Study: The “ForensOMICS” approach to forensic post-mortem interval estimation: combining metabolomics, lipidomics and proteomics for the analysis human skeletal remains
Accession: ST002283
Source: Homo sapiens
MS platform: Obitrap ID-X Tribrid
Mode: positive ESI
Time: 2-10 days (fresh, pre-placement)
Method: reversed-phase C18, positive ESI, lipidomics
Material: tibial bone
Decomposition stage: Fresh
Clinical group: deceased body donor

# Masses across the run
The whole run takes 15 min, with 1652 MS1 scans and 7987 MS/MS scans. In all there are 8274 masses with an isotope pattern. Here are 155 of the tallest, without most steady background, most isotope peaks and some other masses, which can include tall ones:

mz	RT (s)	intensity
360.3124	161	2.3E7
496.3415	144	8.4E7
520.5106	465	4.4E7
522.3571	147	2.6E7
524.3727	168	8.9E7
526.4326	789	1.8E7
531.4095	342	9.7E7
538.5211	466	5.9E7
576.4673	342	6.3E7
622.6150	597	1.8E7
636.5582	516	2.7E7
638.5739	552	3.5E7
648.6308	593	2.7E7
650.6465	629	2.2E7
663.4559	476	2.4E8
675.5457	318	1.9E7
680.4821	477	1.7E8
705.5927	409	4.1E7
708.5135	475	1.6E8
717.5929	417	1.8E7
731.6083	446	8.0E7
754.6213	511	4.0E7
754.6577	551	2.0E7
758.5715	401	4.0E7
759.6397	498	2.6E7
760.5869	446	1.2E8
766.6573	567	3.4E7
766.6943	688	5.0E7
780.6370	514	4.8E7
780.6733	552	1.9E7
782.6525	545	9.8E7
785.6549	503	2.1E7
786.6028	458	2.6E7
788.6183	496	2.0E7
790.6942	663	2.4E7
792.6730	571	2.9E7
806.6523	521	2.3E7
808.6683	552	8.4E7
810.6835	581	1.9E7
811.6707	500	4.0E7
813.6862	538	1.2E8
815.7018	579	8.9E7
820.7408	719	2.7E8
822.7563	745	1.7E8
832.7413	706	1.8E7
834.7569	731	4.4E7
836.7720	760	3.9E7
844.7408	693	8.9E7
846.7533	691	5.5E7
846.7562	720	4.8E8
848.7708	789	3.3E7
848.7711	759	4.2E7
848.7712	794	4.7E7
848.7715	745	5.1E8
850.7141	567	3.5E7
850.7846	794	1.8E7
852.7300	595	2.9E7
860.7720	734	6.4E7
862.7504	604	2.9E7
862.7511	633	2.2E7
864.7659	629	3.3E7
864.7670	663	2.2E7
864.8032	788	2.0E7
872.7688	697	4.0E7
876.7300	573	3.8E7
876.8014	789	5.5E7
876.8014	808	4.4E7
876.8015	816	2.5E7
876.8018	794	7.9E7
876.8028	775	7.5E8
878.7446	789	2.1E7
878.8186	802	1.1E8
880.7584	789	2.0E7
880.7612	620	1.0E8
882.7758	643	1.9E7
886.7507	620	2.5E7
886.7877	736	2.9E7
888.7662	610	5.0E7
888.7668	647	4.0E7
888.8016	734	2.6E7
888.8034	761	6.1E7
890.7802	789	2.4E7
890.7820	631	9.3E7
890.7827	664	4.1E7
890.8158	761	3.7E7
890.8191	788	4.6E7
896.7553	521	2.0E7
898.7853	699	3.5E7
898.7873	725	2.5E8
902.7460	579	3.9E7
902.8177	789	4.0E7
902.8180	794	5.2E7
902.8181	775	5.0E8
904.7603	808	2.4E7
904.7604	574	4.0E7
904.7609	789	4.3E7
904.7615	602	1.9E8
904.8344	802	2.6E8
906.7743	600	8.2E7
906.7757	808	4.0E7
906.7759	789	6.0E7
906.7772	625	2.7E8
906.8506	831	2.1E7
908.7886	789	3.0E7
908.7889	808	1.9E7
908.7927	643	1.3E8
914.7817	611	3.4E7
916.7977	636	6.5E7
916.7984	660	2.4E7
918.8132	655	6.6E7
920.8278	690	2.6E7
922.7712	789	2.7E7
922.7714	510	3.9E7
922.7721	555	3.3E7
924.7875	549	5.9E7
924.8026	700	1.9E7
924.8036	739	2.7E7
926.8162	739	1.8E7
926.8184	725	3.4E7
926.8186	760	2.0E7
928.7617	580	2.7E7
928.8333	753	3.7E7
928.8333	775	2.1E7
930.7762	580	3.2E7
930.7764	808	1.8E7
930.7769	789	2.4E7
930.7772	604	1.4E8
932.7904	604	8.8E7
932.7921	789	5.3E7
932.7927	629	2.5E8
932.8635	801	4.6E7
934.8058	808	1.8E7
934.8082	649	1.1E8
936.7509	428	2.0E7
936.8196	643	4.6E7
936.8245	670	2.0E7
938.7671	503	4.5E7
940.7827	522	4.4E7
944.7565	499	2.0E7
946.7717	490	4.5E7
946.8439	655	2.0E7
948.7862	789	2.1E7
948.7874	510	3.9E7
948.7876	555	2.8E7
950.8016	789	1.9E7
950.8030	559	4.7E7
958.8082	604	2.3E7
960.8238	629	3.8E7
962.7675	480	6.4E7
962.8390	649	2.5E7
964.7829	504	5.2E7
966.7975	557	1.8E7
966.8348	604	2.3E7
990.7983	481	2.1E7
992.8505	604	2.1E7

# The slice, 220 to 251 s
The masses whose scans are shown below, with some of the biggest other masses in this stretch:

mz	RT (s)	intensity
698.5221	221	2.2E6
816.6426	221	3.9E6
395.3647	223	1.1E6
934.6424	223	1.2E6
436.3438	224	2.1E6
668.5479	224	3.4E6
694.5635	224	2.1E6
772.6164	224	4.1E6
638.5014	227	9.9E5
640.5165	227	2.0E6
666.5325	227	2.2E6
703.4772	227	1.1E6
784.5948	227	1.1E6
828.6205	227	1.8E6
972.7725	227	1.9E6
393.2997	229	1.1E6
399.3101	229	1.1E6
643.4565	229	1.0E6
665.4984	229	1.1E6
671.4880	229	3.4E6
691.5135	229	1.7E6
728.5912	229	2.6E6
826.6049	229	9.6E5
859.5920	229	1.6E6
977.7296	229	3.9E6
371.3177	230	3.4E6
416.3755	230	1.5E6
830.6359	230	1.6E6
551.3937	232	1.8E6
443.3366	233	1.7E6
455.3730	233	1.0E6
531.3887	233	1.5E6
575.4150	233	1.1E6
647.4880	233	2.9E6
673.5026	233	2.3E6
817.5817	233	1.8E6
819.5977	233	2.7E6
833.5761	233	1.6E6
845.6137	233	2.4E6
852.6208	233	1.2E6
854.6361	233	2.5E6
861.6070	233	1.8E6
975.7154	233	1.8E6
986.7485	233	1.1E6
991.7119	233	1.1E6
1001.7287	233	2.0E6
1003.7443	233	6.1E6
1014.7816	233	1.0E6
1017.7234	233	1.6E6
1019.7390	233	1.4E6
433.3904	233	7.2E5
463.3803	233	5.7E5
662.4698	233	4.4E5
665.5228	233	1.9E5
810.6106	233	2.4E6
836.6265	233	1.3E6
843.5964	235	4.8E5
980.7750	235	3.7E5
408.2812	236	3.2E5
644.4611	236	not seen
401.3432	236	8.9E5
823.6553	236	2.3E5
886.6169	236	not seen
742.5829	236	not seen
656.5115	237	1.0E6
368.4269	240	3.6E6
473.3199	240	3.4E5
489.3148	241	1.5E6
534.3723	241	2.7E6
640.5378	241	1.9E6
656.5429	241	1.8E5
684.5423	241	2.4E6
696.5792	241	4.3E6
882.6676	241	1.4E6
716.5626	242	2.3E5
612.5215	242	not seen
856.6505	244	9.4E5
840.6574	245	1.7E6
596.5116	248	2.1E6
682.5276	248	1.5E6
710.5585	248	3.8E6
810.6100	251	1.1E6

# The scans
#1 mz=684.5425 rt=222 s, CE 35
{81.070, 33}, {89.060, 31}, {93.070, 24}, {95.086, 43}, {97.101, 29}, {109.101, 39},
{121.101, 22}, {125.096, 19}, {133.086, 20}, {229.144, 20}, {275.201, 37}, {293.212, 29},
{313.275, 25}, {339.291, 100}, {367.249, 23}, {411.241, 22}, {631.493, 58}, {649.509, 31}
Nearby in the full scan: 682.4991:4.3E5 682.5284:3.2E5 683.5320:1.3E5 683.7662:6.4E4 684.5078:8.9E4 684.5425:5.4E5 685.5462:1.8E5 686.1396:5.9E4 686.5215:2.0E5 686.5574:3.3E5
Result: Best ion formula, uncertain: C39H74NO8+. This ion alone may not settle the call. Estimated probability 0.74.
Peak assignments: 81.070 C6H9+; 93.070 C7H9+; 95.086 C7H11+; 97.101 C7H13+; 109.101 C8H13+; 125.096 C8H13O+; 229.144 C12H21O4+; 275.201 C18H27O2+; 293.212 C18H29O3+; 313.275 C19H37O3+; 339.291 C21H39O3+; 367.249 C21H35O5+; 631.493 C39H67O6+ (2 H2O + NH3 lost)

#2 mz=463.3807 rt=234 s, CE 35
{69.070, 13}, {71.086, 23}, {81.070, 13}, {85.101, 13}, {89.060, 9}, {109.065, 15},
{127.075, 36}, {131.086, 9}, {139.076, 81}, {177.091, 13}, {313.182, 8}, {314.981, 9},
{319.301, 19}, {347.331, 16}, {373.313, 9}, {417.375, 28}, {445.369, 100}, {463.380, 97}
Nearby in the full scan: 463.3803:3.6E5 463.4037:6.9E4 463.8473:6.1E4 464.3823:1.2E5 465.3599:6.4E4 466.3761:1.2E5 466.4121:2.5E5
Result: Best ion formula, uncertain: C29H51O4+. Estimated probability 0.58.
Possible structures for C29H50O4 [M+H]+ (probability): Alpha-Tocospiro A, CC(=O)C1(O)C(C)=C(C)C(=O)C12CCC(C)(CCCC(C)CCCC(C)CCCC(C)C)O2: 0.24; CC(=O)C12OC(C)(CCCC(C)CCCC(C)CCCC(C)C)CCC1(O)C(=O)C(C)=C2C: 0.07; CC1=C(C)C(=O)C2(C)OC(C)(CCCC(C)CCCC(C)CCCC(C)C)CCC2(O)C1=O: 0.05; CC1=C(C)C(=O)C2(CCC(C)(O)CCCC(C)CCCC(C)CCCC(C)C)OC2(C)C1=O: 0.05; CC1=C(C)C(=O)C2(CCC(C)(CCCC(C)CCCC(C)CCCC(C)C)O2)C(C)(O)C1=O: 0.05; other: 0.54
Peak assignments: 69.070 C5H9+; 71.086 C5H11+; 81.070 C6H9+; 85.101 C6H13+; 109.065 C7H9O+; 127.075 C7H11O2+; 131.086 C10H11+; 139.076 C8H11O2+; 177.091 C11H13O2+; 319.301 C22H39O+; 347.331 C24H43O+; 417.375 C28H49O2+ (CH2O2 lost); 445.369 C29H49O3+ (H2O lost); 463.380 C29H51O4+ precursor

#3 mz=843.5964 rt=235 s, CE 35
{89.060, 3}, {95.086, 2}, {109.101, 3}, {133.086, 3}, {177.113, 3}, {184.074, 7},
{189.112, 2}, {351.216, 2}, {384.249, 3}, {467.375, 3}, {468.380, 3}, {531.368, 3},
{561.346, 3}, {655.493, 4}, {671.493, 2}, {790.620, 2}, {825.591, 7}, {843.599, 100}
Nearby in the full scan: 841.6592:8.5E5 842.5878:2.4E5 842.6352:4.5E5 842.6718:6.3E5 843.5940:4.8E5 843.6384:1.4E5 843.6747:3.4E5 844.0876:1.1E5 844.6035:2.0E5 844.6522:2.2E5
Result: A weak lead: PC 38:4;O2, C46H84NO10P, [M+H]+. What was isolated is the M+1 isotope of that ion. Estimated probability 0.69. The spectrum may be mixed.

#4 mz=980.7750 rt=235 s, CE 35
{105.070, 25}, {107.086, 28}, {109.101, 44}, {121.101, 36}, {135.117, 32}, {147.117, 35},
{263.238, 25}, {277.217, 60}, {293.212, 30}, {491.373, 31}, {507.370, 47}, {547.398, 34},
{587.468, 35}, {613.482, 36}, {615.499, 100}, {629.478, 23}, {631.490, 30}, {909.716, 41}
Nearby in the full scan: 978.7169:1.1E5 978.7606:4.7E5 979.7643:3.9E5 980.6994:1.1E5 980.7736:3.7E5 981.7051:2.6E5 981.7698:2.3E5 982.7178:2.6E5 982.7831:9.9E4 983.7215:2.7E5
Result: Low-mass fragments fit 147.117 C11H15+, 109.101 C8H13+, 107.086 C8H11+, 105.070 C8H9+. No confident formula. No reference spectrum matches.

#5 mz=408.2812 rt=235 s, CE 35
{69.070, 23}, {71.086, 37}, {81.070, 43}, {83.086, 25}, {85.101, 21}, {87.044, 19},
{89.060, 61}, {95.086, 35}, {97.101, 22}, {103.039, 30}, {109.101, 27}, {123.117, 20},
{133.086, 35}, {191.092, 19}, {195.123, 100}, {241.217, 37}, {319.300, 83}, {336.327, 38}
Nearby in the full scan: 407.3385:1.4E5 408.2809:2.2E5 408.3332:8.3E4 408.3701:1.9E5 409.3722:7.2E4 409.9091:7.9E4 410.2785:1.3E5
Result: Low-mass fragments fit 133.086 C6H13O3+, 123.117 C9H15+, 109.101 C8H13+, 103.039 C4H7O3+, 97.101 C7H13+, 95.086 C7H11+, 89.060 C4H9O2+, 87.044 C4H7O2+, 85.101 C6H13+, 83.086 C6H11+, 81.070 C6H9+, 71.086 C5H11+, 69.070 C5H9+. No confident formula. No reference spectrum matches. The spectrum may be mixed.

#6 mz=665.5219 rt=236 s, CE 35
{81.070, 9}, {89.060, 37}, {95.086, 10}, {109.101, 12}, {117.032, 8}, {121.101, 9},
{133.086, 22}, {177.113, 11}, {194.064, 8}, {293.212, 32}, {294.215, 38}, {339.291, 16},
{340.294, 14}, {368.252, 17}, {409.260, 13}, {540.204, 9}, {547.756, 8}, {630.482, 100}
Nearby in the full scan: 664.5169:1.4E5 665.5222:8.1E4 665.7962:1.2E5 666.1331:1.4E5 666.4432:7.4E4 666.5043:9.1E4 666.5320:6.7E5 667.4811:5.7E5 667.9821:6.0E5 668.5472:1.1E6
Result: Best ion formula, uncertain: C37H69N4O6+. This scan alone may not settle the call. Estimated probability 0.88. The spectrum may be mixed.
Peak assignments: 81.070 C6H9+; 95.086 C7H11+; 109.101 C8H13+; 293.212 C18H29O3+; 339.291 C21H39O3+; 409.260 C23H37O6+; 630.482 C37H64N3O5+ (H2O + NH3 lost)

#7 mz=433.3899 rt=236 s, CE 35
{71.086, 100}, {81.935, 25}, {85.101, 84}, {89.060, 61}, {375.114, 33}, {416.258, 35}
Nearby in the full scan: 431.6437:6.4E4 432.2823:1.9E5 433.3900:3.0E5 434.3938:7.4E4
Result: Best ion formula, uncertain: C25H53O5+. This scan alone may not settle the call. Estimated probability 0.72.
Possible structures for C25H52O5 [M+H]+ (probability): 2-[2-[2-(2-heptadecoxyethoxy)ethoxy]ethoxy]ethanol, CCCCCCCCCCCCCCCCCOCCOCCOCCOCCO: 0.11; 1-[2-[2-[2-(2-pentoxyethoxy)ethoxy]ethoxy]ethoxy]dodecane, CCCCCCCCCCCCOCCOCCOCCOCCOCCCCC: 0.04; other: 0.85
Peak assignments: 71.086 C5H11+; 85.101 C6H13+

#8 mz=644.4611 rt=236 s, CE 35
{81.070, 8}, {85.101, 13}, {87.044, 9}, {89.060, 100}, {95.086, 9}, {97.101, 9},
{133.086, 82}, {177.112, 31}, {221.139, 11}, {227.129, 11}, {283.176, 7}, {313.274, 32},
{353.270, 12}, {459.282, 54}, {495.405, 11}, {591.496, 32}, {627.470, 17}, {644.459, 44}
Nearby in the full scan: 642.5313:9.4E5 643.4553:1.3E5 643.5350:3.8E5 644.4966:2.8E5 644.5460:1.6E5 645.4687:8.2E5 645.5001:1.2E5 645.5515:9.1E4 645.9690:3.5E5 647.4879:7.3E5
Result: Likely formula C31H62O12 ([M+NH4]+, ion C31H66NO12+). Estimated probability 0.75.
Possible structures for C31H62O12 [M+NH4]+ (probability): CCCCCCCCCCC(=O)OCCOCCOCCOCCOCCOCCOCCOCCOCCOCCO (in silico): 0.17; other: 0.83
Peak assignments: 81.070 C6H9+; 85.101 C6H13+; 87.044 C4H7O2+; 89.060 C4H9O2+; 95.086 C7H11+; 97.101 C7H13+; 133.086 C6H13O3+; 177.112 C8H17O4+; 221.139 C10H21O5+; 227.129 C12H19O4+; 283.176 C12H27O7+; 313.274 C19H37O3+; 353.270 C21H37O4+; 459.282 C20H43O11+; 495.405 C30H55O5+; 644.459 C31H66NO12+ precursor

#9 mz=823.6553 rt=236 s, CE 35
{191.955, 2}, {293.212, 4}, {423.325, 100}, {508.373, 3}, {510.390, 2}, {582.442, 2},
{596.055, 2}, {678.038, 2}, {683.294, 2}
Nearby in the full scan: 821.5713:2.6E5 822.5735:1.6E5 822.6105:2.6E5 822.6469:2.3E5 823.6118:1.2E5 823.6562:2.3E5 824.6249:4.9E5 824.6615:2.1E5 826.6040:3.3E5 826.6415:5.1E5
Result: Best ion formula, uncertain: C54H88NaO4+. This scan alone may not settle the call. Estimated probability 0.78.

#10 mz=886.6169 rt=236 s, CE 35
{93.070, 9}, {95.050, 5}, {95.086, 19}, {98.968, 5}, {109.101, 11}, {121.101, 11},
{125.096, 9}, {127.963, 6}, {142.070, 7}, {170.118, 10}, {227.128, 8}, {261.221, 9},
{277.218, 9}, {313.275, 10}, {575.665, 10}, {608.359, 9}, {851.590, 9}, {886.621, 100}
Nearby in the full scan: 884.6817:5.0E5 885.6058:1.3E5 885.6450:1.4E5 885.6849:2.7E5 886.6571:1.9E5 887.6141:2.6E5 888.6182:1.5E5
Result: Low-mass fragments fit 170.118 C9H16NO2+, 125.096 C8H13O+, 109.101 C8H13+, 95.086 C7H11+, 95.050 C6H7O+, 93.070 C7H9+. No confident formula. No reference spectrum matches.

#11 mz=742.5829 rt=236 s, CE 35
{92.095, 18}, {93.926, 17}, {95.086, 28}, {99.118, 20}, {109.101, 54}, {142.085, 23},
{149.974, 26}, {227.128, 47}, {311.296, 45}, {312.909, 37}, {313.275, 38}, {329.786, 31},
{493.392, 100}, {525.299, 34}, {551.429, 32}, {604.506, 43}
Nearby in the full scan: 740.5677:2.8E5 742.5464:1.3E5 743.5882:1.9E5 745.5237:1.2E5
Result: Low-mass fragments fit 109.101 C8H13+, 95.086 C7H11+. No confident formula. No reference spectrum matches.

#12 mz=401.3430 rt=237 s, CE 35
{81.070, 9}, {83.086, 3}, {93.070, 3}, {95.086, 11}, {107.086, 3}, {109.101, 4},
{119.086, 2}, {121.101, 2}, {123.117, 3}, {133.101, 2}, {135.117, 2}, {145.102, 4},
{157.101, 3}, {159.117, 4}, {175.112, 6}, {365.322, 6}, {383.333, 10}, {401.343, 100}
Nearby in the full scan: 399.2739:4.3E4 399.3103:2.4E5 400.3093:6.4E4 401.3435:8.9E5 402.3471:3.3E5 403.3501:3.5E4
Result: [M+H]+ of C27H44O2; probably 7-Oxocholesterol, CC(C)CCCC(C)C1CCC2C3C(=O)C=C4CC(O)CCC4(C)C3CCC12C or a near isomer. Estimated probability 0.76.
Possible structures for C27H44O2 [M+H]+ (probability): 7-Oxocholesterol, CC(C)CCCC(C)C1CCC2C3C(=O)C=C4CC(O)CCC4(C)C3CCC12C: 0.34; CC(C)CCCC(C)C1CCC2C3C(=O)C4OC45CCCCC5(C)C3CCC12C: 0.06; CC(C)CCCC(C)C1CCC2C3C(C=O)=C4CC(O)CCC4(C)C3CCC12C: 0.04; CC(C)CCCC(C)C1CCC2C3C(=O)C=C4CCCC(O)C4(C)C3CCC12C: 0.04; CC(C)CCCC(C)C1CCC2C3=C(CCC21C)C1(C)CCC(O)CC1C(=O)C3 (in silico): 0.03; other: 0.49
Peak assignments: 81.070 C6H9+; 83.086 C6H11+; 93.070 C7H9+; 95.086 C7H11+; 107.086 C8H11+; 109.101 C8H13+; 119.086 C9H11+; 123.117 C9H15+; 133.101 C10H13+; 145.102 C11H13+; 157.101 C12H13+; 159.117 C12H15+; 175.112 C12H15O+; 401.343 C27H45O2+ precursor

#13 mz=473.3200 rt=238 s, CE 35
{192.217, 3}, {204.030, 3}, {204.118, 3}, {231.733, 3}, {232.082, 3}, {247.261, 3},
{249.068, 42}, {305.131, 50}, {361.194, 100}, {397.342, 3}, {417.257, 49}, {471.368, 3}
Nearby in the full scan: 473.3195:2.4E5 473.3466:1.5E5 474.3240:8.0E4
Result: Likely formula C29H45O3P ([M+H]+, ion C29H46O3P+). Estimated probability 0.91.
Possible structures for C29H45O3P [M+H]+ (probability): CC(C)(C)c1ccc(OP(C)(=O)Oc2ccc(C(C)(C)C)cc2C(C)(C)C)c(C(C)(C)C)c1: 0.25; bis(2,4-ditert-butylphenyl) methyl phosphite, COP(Oc1ccc(C(C)(C)C)cc1C(C)(C)C)Oc1ccc(C(C)(C)C)cc1C(C)(C)C: 0.14; Cc1cc(C(C)(C)C)c(OP(O)Oc2ccc(C(C)(C)C)cc2C(C)(C)C)c(C(C)(C)C)c1: 0.11; other: 0.50
Peak assignments: 249.068 C13H14O3P+; 305.131 C17H22O3P+; 361.194 C21H30O3P+; 417.257 C25H38O3P+ (C4H8 lost)

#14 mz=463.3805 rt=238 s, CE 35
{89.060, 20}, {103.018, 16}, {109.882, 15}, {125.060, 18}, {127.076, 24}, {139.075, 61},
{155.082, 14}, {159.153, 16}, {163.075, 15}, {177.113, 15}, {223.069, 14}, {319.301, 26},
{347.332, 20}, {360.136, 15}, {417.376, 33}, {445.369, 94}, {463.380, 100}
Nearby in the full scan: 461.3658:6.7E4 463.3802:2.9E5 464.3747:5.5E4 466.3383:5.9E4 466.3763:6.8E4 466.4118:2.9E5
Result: Best ion formula, uncertain: C29H51O4+. Estimated probability 0.58.
Possible structures for C29H50O4 [M+H]+ (probability): Alpha-Tocospiro A, CC(=O)C1(O)C(C)=C(C)C(=O)C12CCC(C)(CCCC(C)CCCC(C)CCCC(C)C)O2: 0.23; CC(=O)C12OC(C)(CCCC(C)CCCC(C)CCCC(C)C)CCC1(O)C(=O)C(C)=C2C: 0.07; CC1=C(C)C(=O)C2(C)OC(C)(CCCC(C)CCCC(C)CCCC(C)C)CCC2(O)C1=O: 0.05; CC1=C(C)C(=O)C2(CCC(C)(O)CCCC(C)CCCC(C)CCCC(C)C)OC2(C)C1=O: 0.05; CC1=C(C)C(=O)C2(CCC(C)(CCCC(C)CCCC(C)CCCC(C)C)O2)C(C)(O)C1=O: 0.05; other: 0.55
Peak assignments: 125.060 C7H9O2+; 127.076 C7H11O2+; 139.075 C8H11O2+; 163.075 C10H11O2+; 319.301 C22H39O+; 347.332 C24H43O+; 445.369 C29H49O3+ (H2O lost); 463.380 C29H51O4+ precursor

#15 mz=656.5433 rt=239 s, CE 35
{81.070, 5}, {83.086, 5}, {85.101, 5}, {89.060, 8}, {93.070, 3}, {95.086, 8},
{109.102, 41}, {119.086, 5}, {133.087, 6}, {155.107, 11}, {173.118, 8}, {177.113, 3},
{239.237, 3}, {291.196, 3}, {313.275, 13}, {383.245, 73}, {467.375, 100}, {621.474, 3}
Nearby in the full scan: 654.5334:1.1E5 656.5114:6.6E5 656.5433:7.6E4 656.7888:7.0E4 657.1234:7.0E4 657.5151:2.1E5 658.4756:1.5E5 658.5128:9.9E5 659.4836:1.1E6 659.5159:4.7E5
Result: Low-mass fragments fit 173.118 C9H17O3+, 155.107 C9H15O2+, 133.087 C6H13O3+, 109.102 C8H13+, 95.086 C7H11+, 89.060 C4H9O2+, 83.086 C6H11+. No confident formula. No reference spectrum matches. The spectrum may be mixed.

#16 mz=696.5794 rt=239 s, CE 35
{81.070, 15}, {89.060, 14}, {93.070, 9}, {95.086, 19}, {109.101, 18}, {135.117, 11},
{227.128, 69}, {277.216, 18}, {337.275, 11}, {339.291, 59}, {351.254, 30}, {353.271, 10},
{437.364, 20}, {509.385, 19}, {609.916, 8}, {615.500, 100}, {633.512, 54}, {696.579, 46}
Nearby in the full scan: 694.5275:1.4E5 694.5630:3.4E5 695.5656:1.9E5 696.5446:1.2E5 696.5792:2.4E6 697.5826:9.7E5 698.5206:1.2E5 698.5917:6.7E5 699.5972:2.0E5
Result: Likely formula C41H74O7 ([M+NH4]+, ion C41H78NO7+). Estimated probability 0.81.
Peak assignments: 81.070 C6H9+; 93.070 C7H9+; 95.086 C7H11+; 109.101 C8H13+; 227.128 C12H19O4+; 277.216 C18H29O2+; 337.275 C21H37O3+; 339.291 C21H39O3+; 351.254 C21H35O4+; 353.271 C24H35NO+•; 437.364 C27H49O4+; 509.385 C30H53O6+; 615.500 C39H67O5+; 633.512 C39H69O6+; 696.579 C41H78NO7+ precursor

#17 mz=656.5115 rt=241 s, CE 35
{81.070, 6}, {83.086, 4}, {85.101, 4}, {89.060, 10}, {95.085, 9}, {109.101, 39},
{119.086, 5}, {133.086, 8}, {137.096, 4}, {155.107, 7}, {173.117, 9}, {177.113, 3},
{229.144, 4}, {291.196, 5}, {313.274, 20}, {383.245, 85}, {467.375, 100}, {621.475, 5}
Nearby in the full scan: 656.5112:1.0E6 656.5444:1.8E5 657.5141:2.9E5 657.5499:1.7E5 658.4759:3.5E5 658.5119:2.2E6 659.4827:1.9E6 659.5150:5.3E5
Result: Best ion formula, uncertain: C37H70NO8+.
Peak assignments: 81.070 C6H9+; 83.086 C6H11+; 95.085 C7H11+; 109.101 C8H13+; 119.086 C9H11+; 137.096 C9H13O+; 155.107 C9H15O2+; 173.117 C9H17O3+; 229.144 C12H21O4+; 291.196 C18H27O3+; 313.274 C19H37O3+; 383.245 C21H35O6+; 467.375 C28H51O5+; 621.475 C37H65O7+ (H2O + NH3 lost)

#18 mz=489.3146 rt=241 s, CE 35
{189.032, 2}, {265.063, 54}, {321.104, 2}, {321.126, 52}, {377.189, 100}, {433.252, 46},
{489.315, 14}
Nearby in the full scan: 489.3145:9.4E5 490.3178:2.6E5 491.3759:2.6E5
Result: Likely formula C29H45O4P ([M+H]+, ion C29H46O4P+). Estimated probability 0.94.
Peak assignments: 265.063 C13H14O4P+; 321.126 C17H22O4P+; 377.189 C21H30O4P+; 433.252 C25H38O4P+ (C4H8 lost); 489.315 C29H46O4P+ precursor

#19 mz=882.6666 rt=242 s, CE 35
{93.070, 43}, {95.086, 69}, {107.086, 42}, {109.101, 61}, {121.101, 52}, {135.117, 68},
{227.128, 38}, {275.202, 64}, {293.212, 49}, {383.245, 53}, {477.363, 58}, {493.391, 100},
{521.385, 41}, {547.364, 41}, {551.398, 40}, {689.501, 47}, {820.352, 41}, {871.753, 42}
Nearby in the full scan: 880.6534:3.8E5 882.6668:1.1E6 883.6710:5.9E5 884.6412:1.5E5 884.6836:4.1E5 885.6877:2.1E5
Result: Low-mass fragments fit 109.101 C8H13+, 107.086 C8H11+, 95.086 C7H11+, 93.070 C7H9+. No confident formula. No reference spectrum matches.

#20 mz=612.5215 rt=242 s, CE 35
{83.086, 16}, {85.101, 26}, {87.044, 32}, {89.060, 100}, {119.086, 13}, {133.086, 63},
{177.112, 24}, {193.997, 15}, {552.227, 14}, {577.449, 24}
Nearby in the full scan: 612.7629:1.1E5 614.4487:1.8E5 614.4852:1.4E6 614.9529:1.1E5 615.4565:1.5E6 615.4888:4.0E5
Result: Likely formula C36H66O6 ([M+NH4]+, ion C36H70NO6+). This scan alone may not settle the call. Estimated probability 0.82.
Peak assignments: 83.086 C6H11+; 85.101 C6H13+; 87.044 C4H7O2+; 119.086 C9H11+

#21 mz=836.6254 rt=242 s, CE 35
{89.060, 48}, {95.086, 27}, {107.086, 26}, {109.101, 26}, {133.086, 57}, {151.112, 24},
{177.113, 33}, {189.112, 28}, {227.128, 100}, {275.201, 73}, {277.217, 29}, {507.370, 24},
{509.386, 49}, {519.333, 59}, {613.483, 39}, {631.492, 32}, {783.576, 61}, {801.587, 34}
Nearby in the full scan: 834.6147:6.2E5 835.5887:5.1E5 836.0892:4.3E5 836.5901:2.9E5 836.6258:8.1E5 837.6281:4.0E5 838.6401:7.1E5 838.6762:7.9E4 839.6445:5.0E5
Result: Precursor loses H2O + NH3 to 801.587. Low-mass fragments fit 151.112 C10H15O+, 133.086 C6H13O3+, 109.101 C8H13+, 107.086 C8H11+, 95.086 C7H11+, 89.060 C4H9O2+. No confident formula. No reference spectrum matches.

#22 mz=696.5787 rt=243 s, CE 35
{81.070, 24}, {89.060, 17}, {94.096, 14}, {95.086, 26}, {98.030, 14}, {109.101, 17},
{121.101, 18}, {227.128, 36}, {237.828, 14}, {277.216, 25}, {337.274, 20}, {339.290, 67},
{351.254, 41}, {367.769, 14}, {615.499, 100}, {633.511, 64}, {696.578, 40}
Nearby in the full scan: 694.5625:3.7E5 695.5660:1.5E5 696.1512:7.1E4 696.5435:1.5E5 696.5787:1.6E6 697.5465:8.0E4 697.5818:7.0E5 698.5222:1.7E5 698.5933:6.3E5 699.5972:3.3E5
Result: Likely formula C41H74O7 ([M+NH4]+, ion C41H78NO7+). Estimated probability 0.80.
Peak assignments: 81.070 C6H9+; 95.086 C7H11+; 109.101 C8H13+; 227.128 C12H19O4+; 277.216 C18H29O2+; 337.274 C21H37O3+; 339.290 C21H39O3+; 351.254 C21H35O4+; 615.499 C39H67O5+; 633.511 C39H69O6+; 696.578 C41H78NO7+ precursor

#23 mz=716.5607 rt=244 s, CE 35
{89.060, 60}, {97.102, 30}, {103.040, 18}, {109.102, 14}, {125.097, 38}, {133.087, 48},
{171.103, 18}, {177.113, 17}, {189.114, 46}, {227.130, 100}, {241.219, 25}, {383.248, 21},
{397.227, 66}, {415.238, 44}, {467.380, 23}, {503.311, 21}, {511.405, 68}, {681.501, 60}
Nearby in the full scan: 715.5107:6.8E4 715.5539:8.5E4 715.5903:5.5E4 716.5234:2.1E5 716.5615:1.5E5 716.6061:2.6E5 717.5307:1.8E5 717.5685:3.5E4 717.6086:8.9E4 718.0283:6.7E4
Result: Low-mass fragments fit 109.102 C8H13+, 103.040 C4H7O3+, 97.102 C7H13+, 89.060 C4H9O2+. No confident formula. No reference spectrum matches. The spectrum may be mixed.

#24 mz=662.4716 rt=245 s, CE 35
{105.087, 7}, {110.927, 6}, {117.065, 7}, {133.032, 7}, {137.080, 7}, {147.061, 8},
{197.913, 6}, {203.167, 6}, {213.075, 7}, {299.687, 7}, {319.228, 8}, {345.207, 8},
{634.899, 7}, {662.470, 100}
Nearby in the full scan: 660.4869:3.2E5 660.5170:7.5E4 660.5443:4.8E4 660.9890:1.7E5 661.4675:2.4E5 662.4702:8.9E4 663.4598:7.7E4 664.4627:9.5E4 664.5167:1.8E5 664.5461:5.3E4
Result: Best ion formula, uncertain: C31H68NO13+. This scan alone may not settle the call.

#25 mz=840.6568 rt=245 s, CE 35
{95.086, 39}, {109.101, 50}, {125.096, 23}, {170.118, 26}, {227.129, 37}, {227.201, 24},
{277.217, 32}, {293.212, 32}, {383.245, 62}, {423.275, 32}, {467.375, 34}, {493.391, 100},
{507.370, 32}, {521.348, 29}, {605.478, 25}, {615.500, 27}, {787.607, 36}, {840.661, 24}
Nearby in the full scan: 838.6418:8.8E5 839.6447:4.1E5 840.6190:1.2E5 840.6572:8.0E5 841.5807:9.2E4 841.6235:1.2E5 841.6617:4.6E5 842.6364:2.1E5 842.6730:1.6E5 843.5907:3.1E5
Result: Low-mass fragments fit 170.118 C9H16NO2+, 125.096 C8H13O+, 109.101 C8H13+, 95.086 C7H11+. No confident formula. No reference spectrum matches.

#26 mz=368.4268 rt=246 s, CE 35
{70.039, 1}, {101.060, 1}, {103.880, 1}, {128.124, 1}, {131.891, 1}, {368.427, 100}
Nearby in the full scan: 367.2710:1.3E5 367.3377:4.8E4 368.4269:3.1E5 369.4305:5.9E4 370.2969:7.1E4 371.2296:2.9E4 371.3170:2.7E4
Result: Best ion formula, uncertain: C25H54N+.

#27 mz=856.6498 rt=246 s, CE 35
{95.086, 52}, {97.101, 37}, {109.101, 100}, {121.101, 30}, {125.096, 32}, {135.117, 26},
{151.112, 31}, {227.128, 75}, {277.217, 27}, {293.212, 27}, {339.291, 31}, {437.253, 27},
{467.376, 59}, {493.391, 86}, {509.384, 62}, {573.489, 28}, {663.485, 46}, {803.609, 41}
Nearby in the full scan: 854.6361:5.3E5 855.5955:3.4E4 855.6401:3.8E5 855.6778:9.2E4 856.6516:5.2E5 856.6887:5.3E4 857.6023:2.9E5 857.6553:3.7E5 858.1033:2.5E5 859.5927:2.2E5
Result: Low-mass fragments fit 151.112 C10H15O+, 125.096 C8H13O+, 109.101 C8H13+, 97.101 C7H13+, 95.086 C7H11+. No confident formula. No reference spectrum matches.

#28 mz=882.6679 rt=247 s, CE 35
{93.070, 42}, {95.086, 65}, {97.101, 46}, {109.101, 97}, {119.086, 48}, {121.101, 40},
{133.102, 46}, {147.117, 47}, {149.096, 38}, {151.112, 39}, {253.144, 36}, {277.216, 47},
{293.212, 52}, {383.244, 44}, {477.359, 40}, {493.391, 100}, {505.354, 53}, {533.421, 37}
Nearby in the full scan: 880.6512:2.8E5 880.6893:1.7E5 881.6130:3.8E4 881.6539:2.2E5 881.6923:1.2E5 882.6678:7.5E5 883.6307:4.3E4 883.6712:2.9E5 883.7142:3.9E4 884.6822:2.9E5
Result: Low-mass fragments fit 151.112 C10H15O+, 149.096 C10H13O+, 147.117 C11H15+, 133.102 C10H13+, 119.086 C9H11+, 109.101 C8H13+, 97.101 C7H13+, 95.086 C7H11+, 93.070 C7H9+. No confident formula. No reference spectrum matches.

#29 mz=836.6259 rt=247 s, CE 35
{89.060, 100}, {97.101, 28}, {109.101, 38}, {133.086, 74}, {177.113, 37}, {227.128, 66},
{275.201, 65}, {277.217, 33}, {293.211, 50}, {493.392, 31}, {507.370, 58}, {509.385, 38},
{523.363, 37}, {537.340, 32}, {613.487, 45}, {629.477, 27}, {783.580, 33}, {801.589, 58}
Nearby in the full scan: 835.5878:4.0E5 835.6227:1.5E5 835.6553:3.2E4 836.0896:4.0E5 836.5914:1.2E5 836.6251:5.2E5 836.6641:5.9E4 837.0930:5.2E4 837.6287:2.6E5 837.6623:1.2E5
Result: Precursor loses H2O + NH3 to 801.589. Low-mass fragments fit 133.086 C6H13O3+, 109.101 C8H13+, 97.101 C7H13+, 89.060 C4H9O2+. No confident formula. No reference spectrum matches. The spectrum may be mixed.

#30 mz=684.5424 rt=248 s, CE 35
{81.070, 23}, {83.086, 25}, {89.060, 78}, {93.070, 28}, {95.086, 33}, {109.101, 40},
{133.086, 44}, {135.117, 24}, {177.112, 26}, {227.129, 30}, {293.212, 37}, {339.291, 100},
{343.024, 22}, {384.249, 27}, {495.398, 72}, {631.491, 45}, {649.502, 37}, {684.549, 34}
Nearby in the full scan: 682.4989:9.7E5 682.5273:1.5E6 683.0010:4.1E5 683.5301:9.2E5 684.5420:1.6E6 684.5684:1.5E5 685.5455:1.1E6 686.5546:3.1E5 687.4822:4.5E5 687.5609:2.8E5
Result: Best ion formula, uncertain: C39H74NO8+. This scan alone may not settle the call. Estimated probability 0.72.
Peak assignments: 81.070 C6H9+; 83.086 C6H11+; 93.070 C7H9+; 95.086 C7H11+; 109.101 C8H13+; 227.129 C12H19O4+; 293.212 C18H29O3+; 339.291 C21H39O3+; 631.491 C39H67O6+ (2 H2O + NH3 lost); 649.502 C39H69O7+ (H2O + NH3 lost); 684.549 C39H74NO8+ precursor

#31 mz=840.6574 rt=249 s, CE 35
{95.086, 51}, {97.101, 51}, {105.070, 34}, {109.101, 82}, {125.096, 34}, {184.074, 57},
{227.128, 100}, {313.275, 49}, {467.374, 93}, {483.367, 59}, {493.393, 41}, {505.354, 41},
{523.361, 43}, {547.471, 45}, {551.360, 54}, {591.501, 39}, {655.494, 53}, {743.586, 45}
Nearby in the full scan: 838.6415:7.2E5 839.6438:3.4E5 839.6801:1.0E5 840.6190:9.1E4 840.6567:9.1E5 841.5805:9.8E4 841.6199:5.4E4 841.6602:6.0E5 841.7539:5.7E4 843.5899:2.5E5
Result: Low-mass fragments fit 125.096 C8H13O+, 109.101 C8H13+, 105.070 C8H9+, 97.101 C7H13+, 95.086 C7H11+. No confident formula. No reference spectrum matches.

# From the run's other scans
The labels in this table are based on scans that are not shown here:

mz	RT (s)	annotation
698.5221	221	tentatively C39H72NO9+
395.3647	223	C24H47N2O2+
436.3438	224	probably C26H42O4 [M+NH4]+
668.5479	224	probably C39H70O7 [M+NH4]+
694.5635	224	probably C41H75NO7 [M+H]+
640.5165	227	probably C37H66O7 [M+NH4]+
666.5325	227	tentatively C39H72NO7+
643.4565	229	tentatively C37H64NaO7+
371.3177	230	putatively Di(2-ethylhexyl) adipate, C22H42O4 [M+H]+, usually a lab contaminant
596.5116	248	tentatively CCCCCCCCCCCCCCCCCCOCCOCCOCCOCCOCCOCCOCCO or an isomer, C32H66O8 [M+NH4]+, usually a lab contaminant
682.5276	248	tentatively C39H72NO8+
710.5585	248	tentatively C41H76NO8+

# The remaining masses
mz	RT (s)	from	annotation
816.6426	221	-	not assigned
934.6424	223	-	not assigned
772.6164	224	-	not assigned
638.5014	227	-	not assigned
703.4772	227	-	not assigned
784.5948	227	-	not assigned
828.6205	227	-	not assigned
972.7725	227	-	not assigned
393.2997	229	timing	probably [M+Na]+ of the molecule that gives 371.3177 (putatively Di(2-ethylhexyl) adipate), usually a lab contaminant
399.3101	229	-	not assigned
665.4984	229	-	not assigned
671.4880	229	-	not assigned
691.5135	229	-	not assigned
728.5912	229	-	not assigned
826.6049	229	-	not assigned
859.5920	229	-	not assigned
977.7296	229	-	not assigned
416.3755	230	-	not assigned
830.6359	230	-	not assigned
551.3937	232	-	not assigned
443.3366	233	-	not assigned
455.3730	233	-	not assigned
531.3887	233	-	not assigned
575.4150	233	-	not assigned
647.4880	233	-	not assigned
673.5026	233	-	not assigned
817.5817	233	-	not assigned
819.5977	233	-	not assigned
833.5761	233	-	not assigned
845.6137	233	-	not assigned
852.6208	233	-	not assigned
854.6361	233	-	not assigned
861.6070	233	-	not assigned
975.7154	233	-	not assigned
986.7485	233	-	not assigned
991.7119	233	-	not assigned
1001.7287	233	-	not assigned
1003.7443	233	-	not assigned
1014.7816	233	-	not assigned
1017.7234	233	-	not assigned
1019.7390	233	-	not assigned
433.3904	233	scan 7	tentatively C25H53O5+
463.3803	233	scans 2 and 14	tentatively C29H51O4+
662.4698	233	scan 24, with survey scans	probably an isotope peak of 661.4672, and not the ion that its scan alone suggests
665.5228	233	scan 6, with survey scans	probably an isotope peak of 664.5172, and not the ion that its scan alone suggests
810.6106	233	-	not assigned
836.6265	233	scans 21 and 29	not assigned
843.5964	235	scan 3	perhaps an isotope peak of C46H85NO10P+
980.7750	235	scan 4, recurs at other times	not assigned (perhaps background, or a peak's tail)
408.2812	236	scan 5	not assigned
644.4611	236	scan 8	probably C31H62O12 [M+NH4]+ (not in the survey scan, so doubtful)
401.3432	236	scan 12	likely 7-Oxocholesterol or an isomer, C27H44O2 [M+H]+
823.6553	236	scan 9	tentatively C54H88NaO4+
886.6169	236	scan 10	not assigned
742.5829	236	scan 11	not assigned
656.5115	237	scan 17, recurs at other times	tentatively C37H70NO8+ (perhaps background, or a peak's tail)
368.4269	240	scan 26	tentatively C25H54N+
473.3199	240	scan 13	probably C29H45O3P [M+H]+
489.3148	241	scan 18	probably C29H45O4P [M+H]+
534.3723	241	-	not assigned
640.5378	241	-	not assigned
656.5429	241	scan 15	not assigned
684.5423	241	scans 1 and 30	tentatively C39H74NO8+
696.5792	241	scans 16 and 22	probably C41H74O7 [M+NH4]+
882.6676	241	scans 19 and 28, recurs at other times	not assigned (perhaps background, or a peak's tail)
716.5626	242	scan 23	not assigned
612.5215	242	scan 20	probably C36H66O6 [M+NH4]+ (not in the survey scan, so doubtful)
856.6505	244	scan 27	not assigned
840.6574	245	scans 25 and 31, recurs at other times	not assigned (perhaps background, or a peak's tail)
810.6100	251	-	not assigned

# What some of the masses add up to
- At 230 s, 2 masses probably come from one molecule, putatively Di(2-ethylhexyl) adipate (C22H42O4), usually a lab contaminant: 371.3177 [M+H]+ and 393.2997 [M+Na]+.